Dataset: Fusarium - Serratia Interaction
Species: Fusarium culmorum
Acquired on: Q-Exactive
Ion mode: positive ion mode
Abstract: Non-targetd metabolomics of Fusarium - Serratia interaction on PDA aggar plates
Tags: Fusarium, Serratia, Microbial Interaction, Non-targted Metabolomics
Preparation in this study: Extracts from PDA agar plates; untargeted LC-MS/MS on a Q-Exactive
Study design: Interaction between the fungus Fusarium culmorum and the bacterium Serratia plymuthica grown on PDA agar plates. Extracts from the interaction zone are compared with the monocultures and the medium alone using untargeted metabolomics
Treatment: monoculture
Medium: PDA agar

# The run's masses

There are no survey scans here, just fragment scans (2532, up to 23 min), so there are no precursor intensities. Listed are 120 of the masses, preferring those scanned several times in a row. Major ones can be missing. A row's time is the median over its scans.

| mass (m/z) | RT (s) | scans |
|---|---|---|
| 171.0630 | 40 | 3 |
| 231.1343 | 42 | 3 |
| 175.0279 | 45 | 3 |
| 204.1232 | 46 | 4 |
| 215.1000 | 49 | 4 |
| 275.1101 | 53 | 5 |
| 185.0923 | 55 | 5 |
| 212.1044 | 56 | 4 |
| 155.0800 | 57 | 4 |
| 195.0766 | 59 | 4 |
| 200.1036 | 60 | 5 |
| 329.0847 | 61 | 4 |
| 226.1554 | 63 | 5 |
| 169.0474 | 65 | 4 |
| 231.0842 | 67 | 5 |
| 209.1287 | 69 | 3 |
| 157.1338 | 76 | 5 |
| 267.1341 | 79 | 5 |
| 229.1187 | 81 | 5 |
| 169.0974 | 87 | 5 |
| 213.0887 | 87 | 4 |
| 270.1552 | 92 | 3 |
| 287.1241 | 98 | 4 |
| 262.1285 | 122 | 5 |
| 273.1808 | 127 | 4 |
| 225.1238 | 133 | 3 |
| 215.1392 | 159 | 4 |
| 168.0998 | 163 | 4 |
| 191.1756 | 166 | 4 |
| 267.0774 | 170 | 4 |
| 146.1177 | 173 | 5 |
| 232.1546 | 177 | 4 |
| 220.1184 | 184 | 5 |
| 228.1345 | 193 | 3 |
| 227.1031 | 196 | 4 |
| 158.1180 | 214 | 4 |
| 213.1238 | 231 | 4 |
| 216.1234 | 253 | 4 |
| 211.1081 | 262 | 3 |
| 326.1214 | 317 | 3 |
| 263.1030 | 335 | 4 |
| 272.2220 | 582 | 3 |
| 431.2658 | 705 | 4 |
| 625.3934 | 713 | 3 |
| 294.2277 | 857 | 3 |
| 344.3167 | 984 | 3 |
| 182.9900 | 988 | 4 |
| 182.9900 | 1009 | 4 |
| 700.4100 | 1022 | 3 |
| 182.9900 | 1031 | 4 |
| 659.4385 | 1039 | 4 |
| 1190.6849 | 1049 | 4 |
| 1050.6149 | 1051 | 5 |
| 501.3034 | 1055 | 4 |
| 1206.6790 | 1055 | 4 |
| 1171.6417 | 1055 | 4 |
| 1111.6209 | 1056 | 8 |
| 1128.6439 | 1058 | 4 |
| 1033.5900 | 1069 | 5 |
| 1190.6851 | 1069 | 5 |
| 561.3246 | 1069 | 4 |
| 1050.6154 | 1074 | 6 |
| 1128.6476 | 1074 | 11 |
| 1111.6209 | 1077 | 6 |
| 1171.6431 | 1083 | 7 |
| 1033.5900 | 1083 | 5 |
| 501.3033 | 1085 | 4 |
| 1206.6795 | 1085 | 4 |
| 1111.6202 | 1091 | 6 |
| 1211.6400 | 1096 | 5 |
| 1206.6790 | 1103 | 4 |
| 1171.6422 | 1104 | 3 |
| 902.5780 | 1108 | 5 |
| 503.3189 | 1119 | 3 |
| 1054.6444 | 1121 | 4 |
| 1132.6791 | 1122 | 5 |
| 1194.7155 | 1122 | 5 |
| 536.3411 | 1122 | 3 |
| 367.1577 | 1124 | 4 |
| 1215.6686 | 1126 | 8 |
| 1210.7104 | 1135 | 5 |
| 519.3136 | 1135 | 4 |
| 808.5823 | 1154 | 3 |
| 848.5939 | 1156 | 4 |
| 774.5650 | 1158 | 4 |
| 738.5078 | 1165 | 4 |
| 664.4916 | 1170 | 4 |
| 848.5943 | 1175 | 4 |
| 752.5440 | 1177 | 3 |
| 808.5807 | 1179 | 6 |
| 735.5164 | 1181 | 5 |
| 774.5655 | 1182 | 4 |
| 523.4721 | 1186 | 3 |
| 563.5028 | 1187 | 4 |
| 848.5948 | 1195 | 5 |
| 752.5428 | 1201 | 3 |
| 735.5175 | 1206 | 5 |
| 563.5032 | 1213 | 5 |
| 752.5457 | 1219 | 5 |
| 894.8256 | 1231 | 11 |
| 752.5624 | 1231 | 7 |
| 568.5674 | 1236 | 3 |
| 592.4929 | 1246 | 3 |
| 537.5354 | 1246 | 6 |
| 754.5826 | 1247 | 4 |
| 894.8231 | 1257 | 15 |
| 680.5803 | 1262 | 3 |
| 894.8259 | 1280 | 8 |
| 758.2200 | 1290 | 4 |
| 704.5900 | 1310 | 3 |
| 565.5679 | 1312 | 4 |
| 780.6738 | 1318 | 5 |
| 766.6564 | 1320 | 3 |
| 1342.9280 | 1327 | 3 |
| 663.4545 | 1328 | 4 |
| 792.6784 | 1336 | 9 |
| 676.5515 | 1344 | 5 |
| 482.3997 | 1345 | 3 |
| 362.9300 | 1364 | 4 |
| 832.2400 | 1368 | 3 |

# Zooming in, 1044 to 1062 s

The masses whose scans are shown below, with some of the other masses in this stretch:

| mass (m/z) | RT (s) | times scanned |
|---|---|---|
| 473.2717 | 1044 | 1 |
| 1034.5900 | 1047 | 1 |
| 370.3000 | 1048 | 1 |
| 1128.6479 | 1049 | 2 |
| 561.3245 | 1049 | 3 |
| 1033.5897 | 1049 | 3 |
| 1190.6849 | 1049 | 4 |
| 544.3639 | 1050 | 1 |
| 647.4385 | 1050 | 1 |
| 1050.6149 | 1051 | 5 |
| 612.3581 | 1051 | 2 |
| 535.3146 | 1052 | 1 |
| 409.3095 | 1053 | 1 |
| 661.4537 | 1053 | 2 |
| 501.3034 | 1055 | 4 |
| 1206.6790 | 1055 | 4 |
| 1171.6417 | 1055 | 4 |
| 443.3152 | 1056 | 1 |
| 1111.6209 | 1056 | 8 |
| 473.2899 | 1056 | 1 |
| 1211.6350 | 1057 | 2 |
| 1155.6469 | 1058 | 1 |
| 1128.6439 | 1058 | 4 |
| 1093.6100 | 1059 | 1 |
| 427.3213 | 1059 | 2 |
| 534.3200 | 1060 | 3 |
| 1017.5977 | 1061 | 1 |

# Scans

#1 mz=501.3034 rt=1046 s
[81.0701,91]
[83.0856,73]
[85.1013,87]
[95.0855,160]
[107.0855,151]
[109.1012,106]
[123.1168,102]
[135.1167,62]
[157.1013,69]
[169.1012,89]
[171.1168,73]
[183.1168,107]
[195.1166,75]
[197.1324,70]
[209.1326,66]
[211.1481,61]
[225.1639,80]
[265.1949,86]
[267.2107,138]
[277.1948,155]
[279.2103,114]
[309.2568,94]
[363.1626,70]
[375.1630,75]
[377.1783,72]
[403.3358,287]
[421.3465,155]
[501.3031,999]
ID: Formula candidates: C30H45O4S+ 0.36. Neutral losses: SO3 to 421.3465. Small ions: 171.1168 C13H15+, 169.1012 C13H13+, 157.1013 C12H13+, 135.1167 C10H15+, 123.1168 C9H15+, 109.1012 C8H13+, 107.0855 C8H11+, 95.0855 C7H11+, 85.1013 C6H13+, 83.0856 C6H11+, 81.0701 C6H9+.

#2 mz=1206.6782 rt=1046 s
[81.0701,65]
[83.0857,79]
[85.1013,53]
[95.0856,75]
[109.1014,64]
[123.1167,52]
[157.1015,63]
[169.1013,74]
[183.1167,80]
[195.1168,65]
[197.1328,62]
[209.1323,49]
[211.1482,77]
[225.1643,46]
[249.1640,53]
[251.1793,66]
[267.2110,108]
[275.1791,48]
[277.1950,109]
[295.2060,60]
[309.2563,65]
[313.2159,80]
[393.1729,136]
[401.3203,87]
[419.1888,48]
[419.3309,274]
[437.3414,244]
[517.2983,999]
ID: C64H104NO16S2+; most likely C32H50O8S as [2M+NH4]+. No structure assigned. Another ion of the same compound would help confirm this.
Peaks: 81.0701 C6H9+; 83.0857 C6H11+; 85.1013 C6H13+; 95.0856 C7H11+; 109.1014 C8H13+; 123.1167 C9H15+; 157.1015 C12H13+; 169.1013 C13H13+; 183.1167 C14H15+; 195.1168 C15H15+; 197.1328 C15H17+; 209.1323 C16H17+; 211.1482 C16H19+; 225.1643 C17H21+; 249.1640 C19H21+; 251.1793 C19H23+; 267.2110 C20H27+; 275.1791 C21H23+; 277.1950 C21H25+; 295.2060 C21H27O+; 313.2159 C21H29O2+; 393.1729 C21H29O5S+; 401.3203 C30H41+; 419.1888 C23H31O5S+; 419.3309 C30H43O+; 437.3414 C30H45O2+; 517.2983 C30H45O5S+

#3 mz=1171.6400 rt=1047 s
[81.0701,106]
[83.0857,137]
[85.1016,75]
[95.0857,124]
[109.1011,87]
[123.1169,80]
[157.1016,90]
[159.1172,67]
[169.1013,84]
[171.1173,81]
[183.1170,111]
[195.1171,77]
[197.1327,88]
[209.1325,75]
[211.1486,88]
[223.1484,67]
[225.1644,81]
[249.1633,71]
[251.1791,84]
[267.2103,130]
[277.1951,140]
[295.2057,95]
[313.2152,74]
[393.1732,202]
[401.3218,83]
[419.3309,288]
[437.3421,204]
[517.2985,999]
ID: Small ions: 171.1173 C13H15+, 169.1013 C13H13+, 159.1172 C12H15+, 157.1016 C12H13+, 123.1169 C9H15+, 109.1011 C8H13+, 95.0857 C7H11+, 85.1016 C6H13+, 83.0857 C6H11+, 81.0701 C6H9+.

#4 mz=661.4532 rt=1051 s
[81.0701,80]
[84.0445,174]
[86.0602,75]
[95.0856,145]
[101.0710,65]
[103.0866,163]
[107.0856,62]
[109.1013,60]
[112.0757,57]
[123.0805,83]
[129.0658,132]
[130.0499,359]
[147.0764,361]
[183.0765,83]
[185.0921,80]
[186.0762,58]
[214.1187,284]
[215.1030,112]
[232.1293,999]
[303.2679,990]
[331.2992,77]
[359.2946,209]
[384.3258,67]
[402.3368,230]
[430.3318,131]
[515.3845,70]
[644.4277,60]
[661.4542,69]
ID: C36H61N4O7+; most likely C36H60N4O7 as [M+H]+. No structure assigned. Likely class: Peptidomimetics.
Structure candidates for C36H60N4O7 [M+H]+, most likely first: CCCCCCC(C)CCC=C(C)C=CC(=O)C(C)CCC1OC(=O)C(CCC(N)=O)NC(=O)C(C)CNC(=O)C(C)NC(=O)C1C (in silico) (13%); C=C1NC(=O)C(C)C(CCC(C)C(=O)C=CC(C)CCC(C)CCCCCCC)OC(=O)C(CCC(N)=O)NC(=O)C(C)CNC1=O (in silico) (3%); none of these (84%)
Peaks: 81.0701 C6H9+; 84.0445 C4H6NO+; 86.0602 C4H8NO+; 95.0856 C7H11+; 101.0710 C4H9N2O+; 103.0866 C4H11N2O+; 107.0856 C8H11+; 109.1013 C8H13+; 112.0757 C6H10NO+; 123.0805 C8H11O+; 129.0658 C5H9N2O2+; 130.0499 C5H8NO3+; 147.0764 C5H11N2O3+; 183.0765 C8H11N2O3+; 185.0921 C8H13N2O3+; 186.0762 C8H12NO4+; 214.1187 C9H16N3O3+; 215.1030 C9H15N2O4+; 232.1293 C9H18N3O4+; 303.2679 C21H35O+; 331.2992 C23H39O+; 359.2946 C24H39O2+; 384.3258 C26H42NO+; 402.3368 C26H44NO2+; 430.3318 C27H44NO3+; 515.3845 C31H51N2O4+; 644.4277 C36H58N3O7+ (NH3 lost); 661.4542 C36H61N4O7+ (precursor)

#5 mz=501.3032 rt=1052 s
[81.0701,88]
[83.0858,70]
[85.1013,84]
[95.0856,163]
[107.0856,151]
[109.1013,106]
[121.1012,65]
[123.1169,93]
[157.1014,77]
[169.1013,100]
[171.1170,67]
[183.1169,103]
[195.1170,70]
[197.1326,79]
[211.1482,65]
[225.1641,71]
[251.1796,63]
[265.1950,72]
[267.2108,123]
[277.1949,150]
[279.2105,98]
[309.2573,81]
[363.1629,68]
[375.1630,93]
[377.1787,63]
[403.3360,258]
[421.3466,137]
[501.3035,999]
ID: Formula candidates: C30H45O4S+ 0.20. Neutral losses: SO3 to 421.3466. Small ions: 171.1170 C13H15+, 169.1013 C13H13+, 157.1014 C12H13+, 123.1169 C9H15+, 121.1012 C9H13+, 109.1013 C8H13+, 107.0856 C8H11+, 95.0856 C7H11+, 85.1013 C6H13+, 83.0858 C6H11+, 81.0701 C6H9+.

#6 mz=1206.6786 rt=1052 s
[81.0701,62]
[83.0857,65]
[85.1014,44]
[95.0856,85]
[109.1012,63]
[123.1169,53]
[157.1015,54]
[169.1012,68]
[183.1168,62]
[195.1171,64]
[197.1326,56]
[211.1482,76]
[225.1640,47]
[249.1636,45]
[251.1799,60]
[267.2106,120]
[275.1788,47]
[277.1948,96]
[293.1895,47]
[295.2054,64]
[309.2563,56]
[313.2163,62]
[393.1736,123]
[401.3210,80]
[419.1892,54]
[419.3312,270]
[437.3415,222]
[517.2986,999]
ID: C64H104NO16S2+; most likely C32H50O8S as [2M+NH4]+. No structure assigned. Another ion of the same compound would help confirm this.
Peaks: 81.0701 C6H9+; 83.0857 C6H11+; 85.1014 C6H13+; 95.0856 C7H11+; 109.1012 C8H13+; 123.1169 C9H15+; 157.1015 C12H13+; 169.1012 C13H13+; 183.1168 C14H15+; 195.1171 C15H15+; 197.1326 C15H17+; 211.1482 C16H19+; 225.1640 C17H21+; 249.1636 C19H21+; 251.1799 C19H23+; 267.2106 C20H27+; 275.1788 C21H23+; 277.1948 C21H25+; 293.1895 C21H25O+; 295.2054 C21H27O+; 313.2163 C21H29O2+; 393.1736 C21H29O5S+; 401.3210 C30H41+; 419.1892 C23H31O5S+; 419.3312 C30H43O+; 437.3415 C30H45O2+; 517.2986 C30H45O5S+

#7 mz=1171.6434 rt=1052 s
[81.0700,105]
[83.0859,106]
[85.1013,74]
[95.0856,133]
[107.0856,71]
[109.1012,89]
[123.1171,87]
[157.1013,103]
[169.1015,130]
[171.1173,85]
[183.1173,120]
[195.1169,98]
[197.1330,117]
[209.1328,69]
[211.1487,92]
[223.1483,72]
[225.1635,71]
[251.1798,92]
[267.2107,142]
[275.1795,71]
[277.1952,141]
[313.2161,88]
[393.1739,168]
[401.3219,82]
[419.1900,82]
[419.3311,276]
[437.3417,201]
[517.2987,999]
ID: Small ions: 171.1173 C13H15+, 169.1015 C13H13+, 157.1013 C12H13+, 123.1171 C9H15+, 109.1012 C8H13+, 107.0856 C8H11+, 95.0856 C7H11+, 85.1013 C6H13+, 83.0859 C6H11+, 81.0700 C6H9+.

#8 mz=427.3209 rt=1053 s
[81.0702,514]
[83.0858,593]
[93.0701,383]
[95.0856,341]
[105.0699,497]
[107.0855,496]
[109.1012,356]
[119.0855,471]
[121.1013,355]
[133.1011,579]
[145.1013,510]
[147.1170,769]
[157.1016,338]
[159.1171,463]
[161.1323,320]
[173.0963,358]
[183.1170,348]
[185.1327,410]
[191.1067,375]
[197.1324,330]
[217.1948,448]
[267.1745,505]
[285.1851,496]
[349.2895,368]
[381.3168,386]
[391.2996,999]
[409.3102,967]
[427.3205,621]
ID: Composition C28H43O3+; not identified further. Likely class: Steroids and steroid derivatives.
Peaks: 81.0702 C6H9+; 83.0858 C6H11+; 93.0701 C7H9+; 95.0856 C7H11+; 105.0699 C8H9+; 107.0855 C8H11+; 109.1012 C8H13+; 119.0855 C9H11+; 121.1013 C9H13+; 133.1011 C10H13+; 145.1013 C11H13+; 147.1170 C11H15+; 157.1016 C12H13+; 159.1171 C12H15+; 161.1323 C12H17+; 173.0963 C12H13O+; 183.1170 C14H15+; 185.1327 C14H17+; 191.1067 C12H15O2+; 197.1324 C15H17+; 217.1948 C16H25+; 267.1745 C19H23O+; 285.1851 C19H25O2+; 349.2895 C26H37+ (C2H6O3 lost); 381.3168 C27H41O+ (CH2O2 lost); 391.2996 C28H39O+ (2 H2O lost); 409.3102 C28H41O2+ (H2O lost); 427.3205 C28H43O3+ (precursor)

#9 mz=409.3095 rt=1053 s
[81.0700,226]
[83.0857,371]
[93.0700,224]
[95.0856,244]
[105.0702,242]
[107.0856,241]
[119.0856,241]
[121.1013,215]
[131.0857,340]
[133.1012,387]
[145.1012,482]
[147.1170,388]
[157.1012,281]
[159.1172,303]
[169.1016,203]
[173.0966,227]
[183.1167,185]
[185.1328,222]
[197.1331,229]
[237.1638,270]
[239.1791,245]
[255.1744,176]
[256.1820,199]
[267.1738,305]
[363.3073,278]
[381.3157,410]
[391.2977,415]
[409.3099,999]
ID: Composition C28H41O2+; not identified further.
Peaks: 81.0700 C6H9+; 83.0857 C6H11+; 93.0700 C7H9+; 95.0856 C7H11+; 105.0702 C8H9+; 107.0856 C8H11+; 119.0856 C9H11+; 121.1013 C9H13+; 131.0857 C10H11+; 133.1012 C10H13+; 145.1012 C11H13+; 147.1170 C11H15+; 157.1012 C12H13+; 159.1172 C12H15+; 169.1016 C13H13+; 173.0966 C12H13O+; 183.1167 C14H15+; 185.1328 C14H17+; 197.1331 C15H17+; 237.1638 C18H21+; 239.1791 C18H23+; 255.1744 C18H23O+; 256.1820 C18H24O+•; 267.1738 C19H23O+; 381.3157 C27H41O+ (CO lost); 409.3099 C28H41O2+ (precursor)

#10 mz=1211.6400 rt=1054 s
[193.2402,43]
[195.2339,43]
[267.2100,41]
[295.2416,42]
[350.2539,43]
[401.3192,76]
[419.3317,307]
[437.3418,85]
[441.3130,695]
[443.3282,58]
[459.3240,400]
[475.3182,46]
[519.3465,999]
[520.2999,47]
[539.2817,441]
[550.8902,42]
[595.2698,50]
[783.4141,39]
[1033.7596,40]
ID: Elutes with scan 2, and the two masses fit one molecule, C32H50O8S, as [2M+NH4]+ there and [2M+Na]+ here. The ion is then C64H100NaO16S2+.
Peaks: 267.2100 C20H27+; 295.2416 C22H31+; 441.3130 C30H42NaO+; 443.3282 C30H44NaO+; 459.3240 C30H44NaO2+; 475.3182 C30H44NaO3+

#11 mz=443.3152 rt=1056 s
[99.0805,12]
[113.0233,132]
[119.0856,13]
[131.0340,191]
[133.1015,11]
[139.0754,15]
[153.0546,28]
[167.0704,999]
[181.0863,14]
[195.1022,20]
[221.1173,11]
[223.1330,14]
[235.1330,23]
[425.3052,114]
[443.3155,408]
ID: Composition C28H43O4+; not identified further. Likely class: Prenol lipids.
Peaks: 113.0233 C5H5O3+; 131.0340 C5H7O4+; 167.0704 C9H11O3+; 425.3052 C28H41O3+ (H2O lost); 443.3155 C28H43O4+ (precursor)

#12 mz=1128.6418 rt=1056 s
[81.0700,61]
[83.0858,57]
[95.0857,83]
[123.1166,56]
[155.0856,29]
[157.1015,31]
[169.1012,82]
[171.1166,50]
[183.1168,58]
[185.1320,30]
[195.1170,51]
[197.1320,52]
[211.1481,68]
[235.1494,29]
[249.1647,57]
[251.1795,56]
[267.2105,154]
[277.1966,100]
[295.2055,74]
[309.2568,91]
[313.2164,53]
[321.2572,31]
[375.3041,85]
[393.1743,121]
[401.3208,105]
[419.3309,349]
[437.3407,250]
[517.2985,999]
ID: Small ions: 169.1012 C13H13+, 123.1166 C9H15+, 95.0857 C7H11+, 83.0858 C6H11+, 81.0700 C6H9+.

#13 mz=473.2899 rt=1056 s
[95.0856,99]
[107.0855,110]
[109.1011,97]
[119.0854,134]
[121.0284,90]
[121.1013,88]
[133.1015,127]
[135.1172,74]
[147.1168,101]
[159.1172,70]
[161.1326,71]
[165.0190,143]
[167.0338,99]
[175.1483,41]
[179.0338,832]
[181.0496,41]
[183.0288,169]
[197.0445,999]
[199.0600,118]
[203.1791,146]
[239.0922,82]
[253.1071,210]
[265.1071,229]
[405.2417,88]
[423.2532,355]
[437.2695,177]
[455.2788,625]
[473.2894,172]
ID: Composition C28H41O6+; not identified further.
Peaks: 95.0856 C7H11+; 107.0855 C8H11+; 109.1011 C8H13+; 119.0854 C9H11+; 121.0284 C7H5O2+; 121.1013 C9H13+; 133.1015 C10H13+; 135.1172 C10H15+; 147.1168 C11H15+; 159.1172 C12H15+; 161.1326 C12H17+; 165.0190 C8H5O4+; 167.0338 C8H7O4+; 175.1483 C13H19+; 179.0338 C9H7O4+; 181.0496 C9H9O4+; 183.0288 C8H7O5+; 197.0445 C9H9O5+; 199.0600 C9H11O5+; 203.1791 C15H23+; 239.0922 C12H15O5+; 253.1071 C13H17O5+; 265.1071 C14H17O5+; 405.2417 C27H33O3+; 423.2532 C27H35O4+; 437.2695 C28H37O4+ (2 H2O lost); 455.2788 C28H39O5+ (H2O lost); 473.2894 C28H41O6+ (precursor)

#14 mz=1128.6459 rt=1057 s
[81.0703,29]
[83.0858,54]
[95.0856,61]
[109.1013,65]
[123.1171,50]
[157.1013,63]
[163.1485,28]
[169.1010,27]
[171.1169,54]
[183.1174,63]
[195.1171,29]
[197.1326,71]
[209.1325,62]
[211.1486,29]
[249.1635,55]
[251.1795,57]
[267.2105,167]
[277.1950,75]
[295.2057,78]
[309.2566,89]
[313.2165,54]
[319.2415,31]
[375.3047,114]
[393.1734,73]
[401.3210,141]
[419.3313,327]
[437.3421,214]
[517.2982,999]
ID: Small ions: 171.1169 C13H15+, 157.1013 C12H13+, 123.1171 C9H15+, 109.1013 C8H13+, 95.0856 C7H11+, 83.0858 C6H11+.

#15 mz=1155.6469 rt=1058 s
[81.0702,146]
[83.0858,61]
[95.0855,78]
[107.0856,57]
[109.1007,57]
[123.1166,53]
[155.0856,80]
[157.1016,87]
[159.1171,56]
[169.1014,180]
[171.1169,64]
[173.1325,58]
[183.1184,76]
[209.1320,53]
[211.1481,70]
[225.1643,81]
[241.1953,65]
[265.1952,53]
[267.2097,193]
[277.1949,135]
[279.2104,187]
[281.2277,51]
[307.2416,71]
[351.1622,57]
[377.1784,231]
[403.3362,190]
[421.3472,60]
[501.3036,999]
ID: Small ions: 173.1325 C13H17+, 171.1169 C13H15+, 169.1014 C13H13+, 159.1171 C12H15+, 157.1016 C12H13+, 155.0856 C12H11+, 123.1166 C9H15+, 109.1007 C8H13+, 107.0856 C8H11+, 95.0855 C7H11+, 83.0858 C6H11+, 81.0702 C6H9+.

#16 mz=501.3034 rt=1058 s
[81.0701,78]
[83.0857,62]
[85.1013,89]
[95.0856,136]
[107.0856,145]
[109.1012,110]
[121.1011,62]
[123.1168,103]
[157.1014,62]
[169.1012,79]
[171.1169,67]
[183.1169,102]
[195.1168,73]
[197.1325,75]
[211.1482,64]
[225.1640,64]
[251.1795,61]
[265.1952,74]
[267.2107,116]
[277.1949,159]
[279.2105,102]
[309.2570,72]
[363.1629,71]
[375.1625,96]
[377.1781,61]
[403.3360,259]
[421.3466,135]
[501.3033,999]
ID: Formula candidates: C30H45O4S+ 0.36. Neutral losses: SO3 to 421.3466. Small ions: 171.1169 C13H15+, 169.1012 C13H13+, 157.1014 C12H13+, 123.1168 C9H15+, 121.1011 C9H13+, 109.1012 C8H13+, 107.0856 C8H11+, 95.0856 C7H11+, 85.1013 C6H13+, 83.0857 C6H11+, 81.0701 C6H9+.

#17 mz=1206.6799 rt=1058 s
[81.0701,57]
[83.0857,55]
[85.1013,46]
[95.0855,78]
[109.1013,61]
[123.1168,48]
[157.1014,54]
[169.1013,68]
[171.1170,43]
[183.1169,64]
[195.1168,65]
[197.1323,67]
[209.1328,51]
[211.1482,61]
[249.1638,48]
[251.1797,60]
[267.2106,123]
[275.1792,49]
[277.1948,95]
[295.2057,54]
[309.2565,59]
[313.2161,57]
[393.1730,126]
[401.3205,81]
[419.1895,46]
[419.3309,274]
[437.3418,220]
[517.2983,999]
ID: C64H104NO16S2+; most likely C32H50O8S as [2M+NH4]+. No structure assigned. Another ion of the same compound would help confirm this.
Peaks: 81.0701 C6H9+; 83.0857 C6H11+; 85.1013 C6H13+; 95.0855 C7H11+; 109.1013 C8H13+; 123.1168 C9H15+; 157.1014 C12H13+; 169.1013 C13H13+; 171.1170 C13H15+; 183.1169 C14H15+; 195.1168 C15H15+; 197.1323 C15H17+; 209.1328 C16H17+; 211.1482 C16H19+; 249.1638 C19H21+; 251.1797 C19H23+; 267.2106 C20H27+; 275.1792 C21H23+; 277.1948 C21H25+; 295.2057 C21H27O+; 313.2161 C21H29O2+; 393.1730 C21H29O5S+; 401.3205 C30H41+; 419.1895 C23H31O5S+; 419.3309 C30H43O+; 437.3418 C30H45O2+; 517.2983 C30H45O5S+

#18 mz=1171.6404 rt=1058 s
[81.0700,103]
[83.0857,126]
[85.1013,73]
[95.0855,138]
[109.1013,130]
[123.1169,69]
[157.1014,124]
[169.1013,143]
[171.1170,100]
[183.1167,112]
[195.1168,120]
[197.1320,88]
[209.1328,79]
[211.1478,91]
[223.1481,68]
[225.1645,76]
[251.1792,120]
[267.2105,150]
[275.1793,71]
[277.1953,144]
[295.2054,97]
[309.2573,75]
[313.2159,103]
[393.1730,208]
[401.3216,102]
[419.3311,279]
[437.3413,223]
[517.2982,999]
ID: Small ions: 171.1170 C13H15+, 169.1013 C13H13+, 157.1014 C12H13+, 123.1169 C9H15+, 109.1013 C8H13+, 95.0855 C7H11+, 85.1013 C6H13+, 83.0857 C6H11+, 81.0700 C6H9+.

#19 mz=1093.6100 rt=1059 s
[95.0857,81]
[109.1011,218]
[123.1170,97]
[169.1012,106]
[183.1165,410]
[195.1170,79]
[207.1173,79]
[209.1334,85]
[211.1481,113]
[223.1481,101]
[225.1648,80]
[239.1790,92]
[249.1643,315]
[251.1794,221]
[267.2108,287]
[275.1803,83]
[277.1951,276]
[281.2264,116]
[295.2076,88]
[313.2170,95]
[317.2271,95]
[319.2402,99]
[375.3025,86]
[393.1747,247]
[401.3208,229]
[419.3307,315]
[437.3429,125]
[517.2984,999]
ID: Small ions: 169.1012 C13H13+, 123.1170 C9H15+, 109.1011 C8H13+, 95.0857 C7H11+.

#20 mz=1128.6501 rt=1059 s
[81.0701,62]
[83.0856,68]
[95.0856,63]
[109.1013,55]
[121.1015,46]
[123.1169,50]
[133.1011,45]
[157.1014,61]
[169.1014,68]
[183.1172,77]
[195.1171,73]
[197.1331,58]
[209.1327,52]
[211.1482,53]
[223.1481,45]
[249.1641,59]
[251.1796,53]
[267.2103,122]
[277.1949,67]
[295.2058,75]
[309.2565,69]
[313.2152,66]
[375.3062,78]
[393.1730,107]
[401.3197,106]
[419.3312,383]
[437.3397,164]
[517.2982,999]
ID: Small ions: 169.1014 C13H13+, 157.1014 C12H13+, 123.1169 C9H15+, 109.1013 C8H13+, 95.0856 C7H11+, 83.0856 C6H11+, 81.0701 C6H9+.

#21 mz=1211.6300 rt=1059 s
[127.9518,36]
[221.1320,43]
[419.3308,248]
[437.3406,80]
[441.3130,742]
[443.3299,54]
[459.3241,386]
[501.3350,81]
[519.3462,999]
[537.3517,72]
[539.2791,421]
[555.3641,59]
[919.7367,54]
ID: This mass peaks at the same time as that of scan 2, and the two masses fit one molecule, C32H50O8S, as [2M+NH4]+ there and [2M+Na]+ here. The ion is then C64H100NaO16S2+.
Peaks: 221.1320 C17H17+; 441.3130 C30H42NaO+; 459.3241 C30H44NaO2+

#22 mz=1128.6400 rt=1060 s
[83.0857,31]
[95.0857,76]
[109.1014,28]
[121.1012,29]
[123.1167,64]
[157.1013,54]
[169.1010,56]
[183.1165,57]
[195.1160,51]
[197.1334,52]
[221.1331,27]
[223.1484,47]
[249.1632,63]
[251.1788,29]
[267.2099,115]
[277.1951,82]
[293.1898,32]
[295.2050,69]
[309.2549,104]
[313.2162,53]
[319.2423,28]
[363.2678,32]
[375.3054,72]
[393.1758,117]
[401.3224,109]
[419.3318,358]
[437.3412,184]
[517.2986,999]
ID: Small ions: 169.1010 C13H13+, 157.1013 C12H13+, 123.1167 C9H15+, 95.0857 C7H11+.

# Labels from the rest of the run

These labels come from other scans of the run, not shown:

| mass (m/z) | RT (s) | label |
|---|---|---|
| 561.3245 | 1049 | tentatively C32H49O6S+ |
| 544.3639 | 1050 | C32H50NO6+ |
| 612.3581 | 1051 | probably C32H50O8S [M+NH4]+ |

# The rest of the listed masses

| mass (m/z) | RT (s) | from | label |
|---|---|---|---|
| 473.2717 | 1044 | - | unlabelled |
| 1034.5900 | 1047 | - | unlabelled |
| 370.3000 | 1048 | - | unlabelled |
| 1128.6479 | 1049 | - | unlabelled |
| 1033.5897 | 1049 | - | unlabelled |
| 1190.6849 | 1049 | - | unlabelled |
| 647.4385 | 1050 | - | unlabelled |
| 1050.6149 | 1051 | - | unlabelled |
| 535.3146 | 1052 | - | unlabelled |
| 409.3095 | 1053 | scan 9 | C28H41O2+ |
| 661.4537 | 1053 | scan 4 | probably C36H60N4O7 [M+H]+ |
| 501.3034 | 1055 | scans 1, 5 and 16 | unlabelled |
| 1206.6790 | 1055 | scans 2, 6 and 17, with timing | probably [2M+NH4]+ of the molecule that gives 612.3581 (C32H50O8S) |
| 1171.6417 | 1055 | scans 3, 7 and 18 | unlabelled |
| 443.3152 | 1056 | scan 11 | C28H43O4+ |
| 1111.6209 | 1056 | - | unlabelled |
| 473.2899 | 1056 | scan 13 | C28H41O6+ |
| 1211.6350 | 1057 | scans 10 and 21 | probably C32H50O8S [2M+Na]+ |
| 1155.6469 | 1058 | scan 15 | unlabelled |
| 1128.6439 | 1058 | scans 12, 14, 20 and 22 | unlabelled |
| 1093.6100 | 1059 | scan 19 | unlabelled |
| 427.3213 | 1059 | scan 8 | C28H43O3+ |
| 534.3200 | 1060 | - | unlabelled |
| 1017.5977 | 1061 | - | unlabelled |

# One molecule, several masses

- At 1051 s, 2 masses probably come from one molecule, C32H50O8S: 612.3581 [M+NH4]+ and 1206.6790 [2M+NH4]+.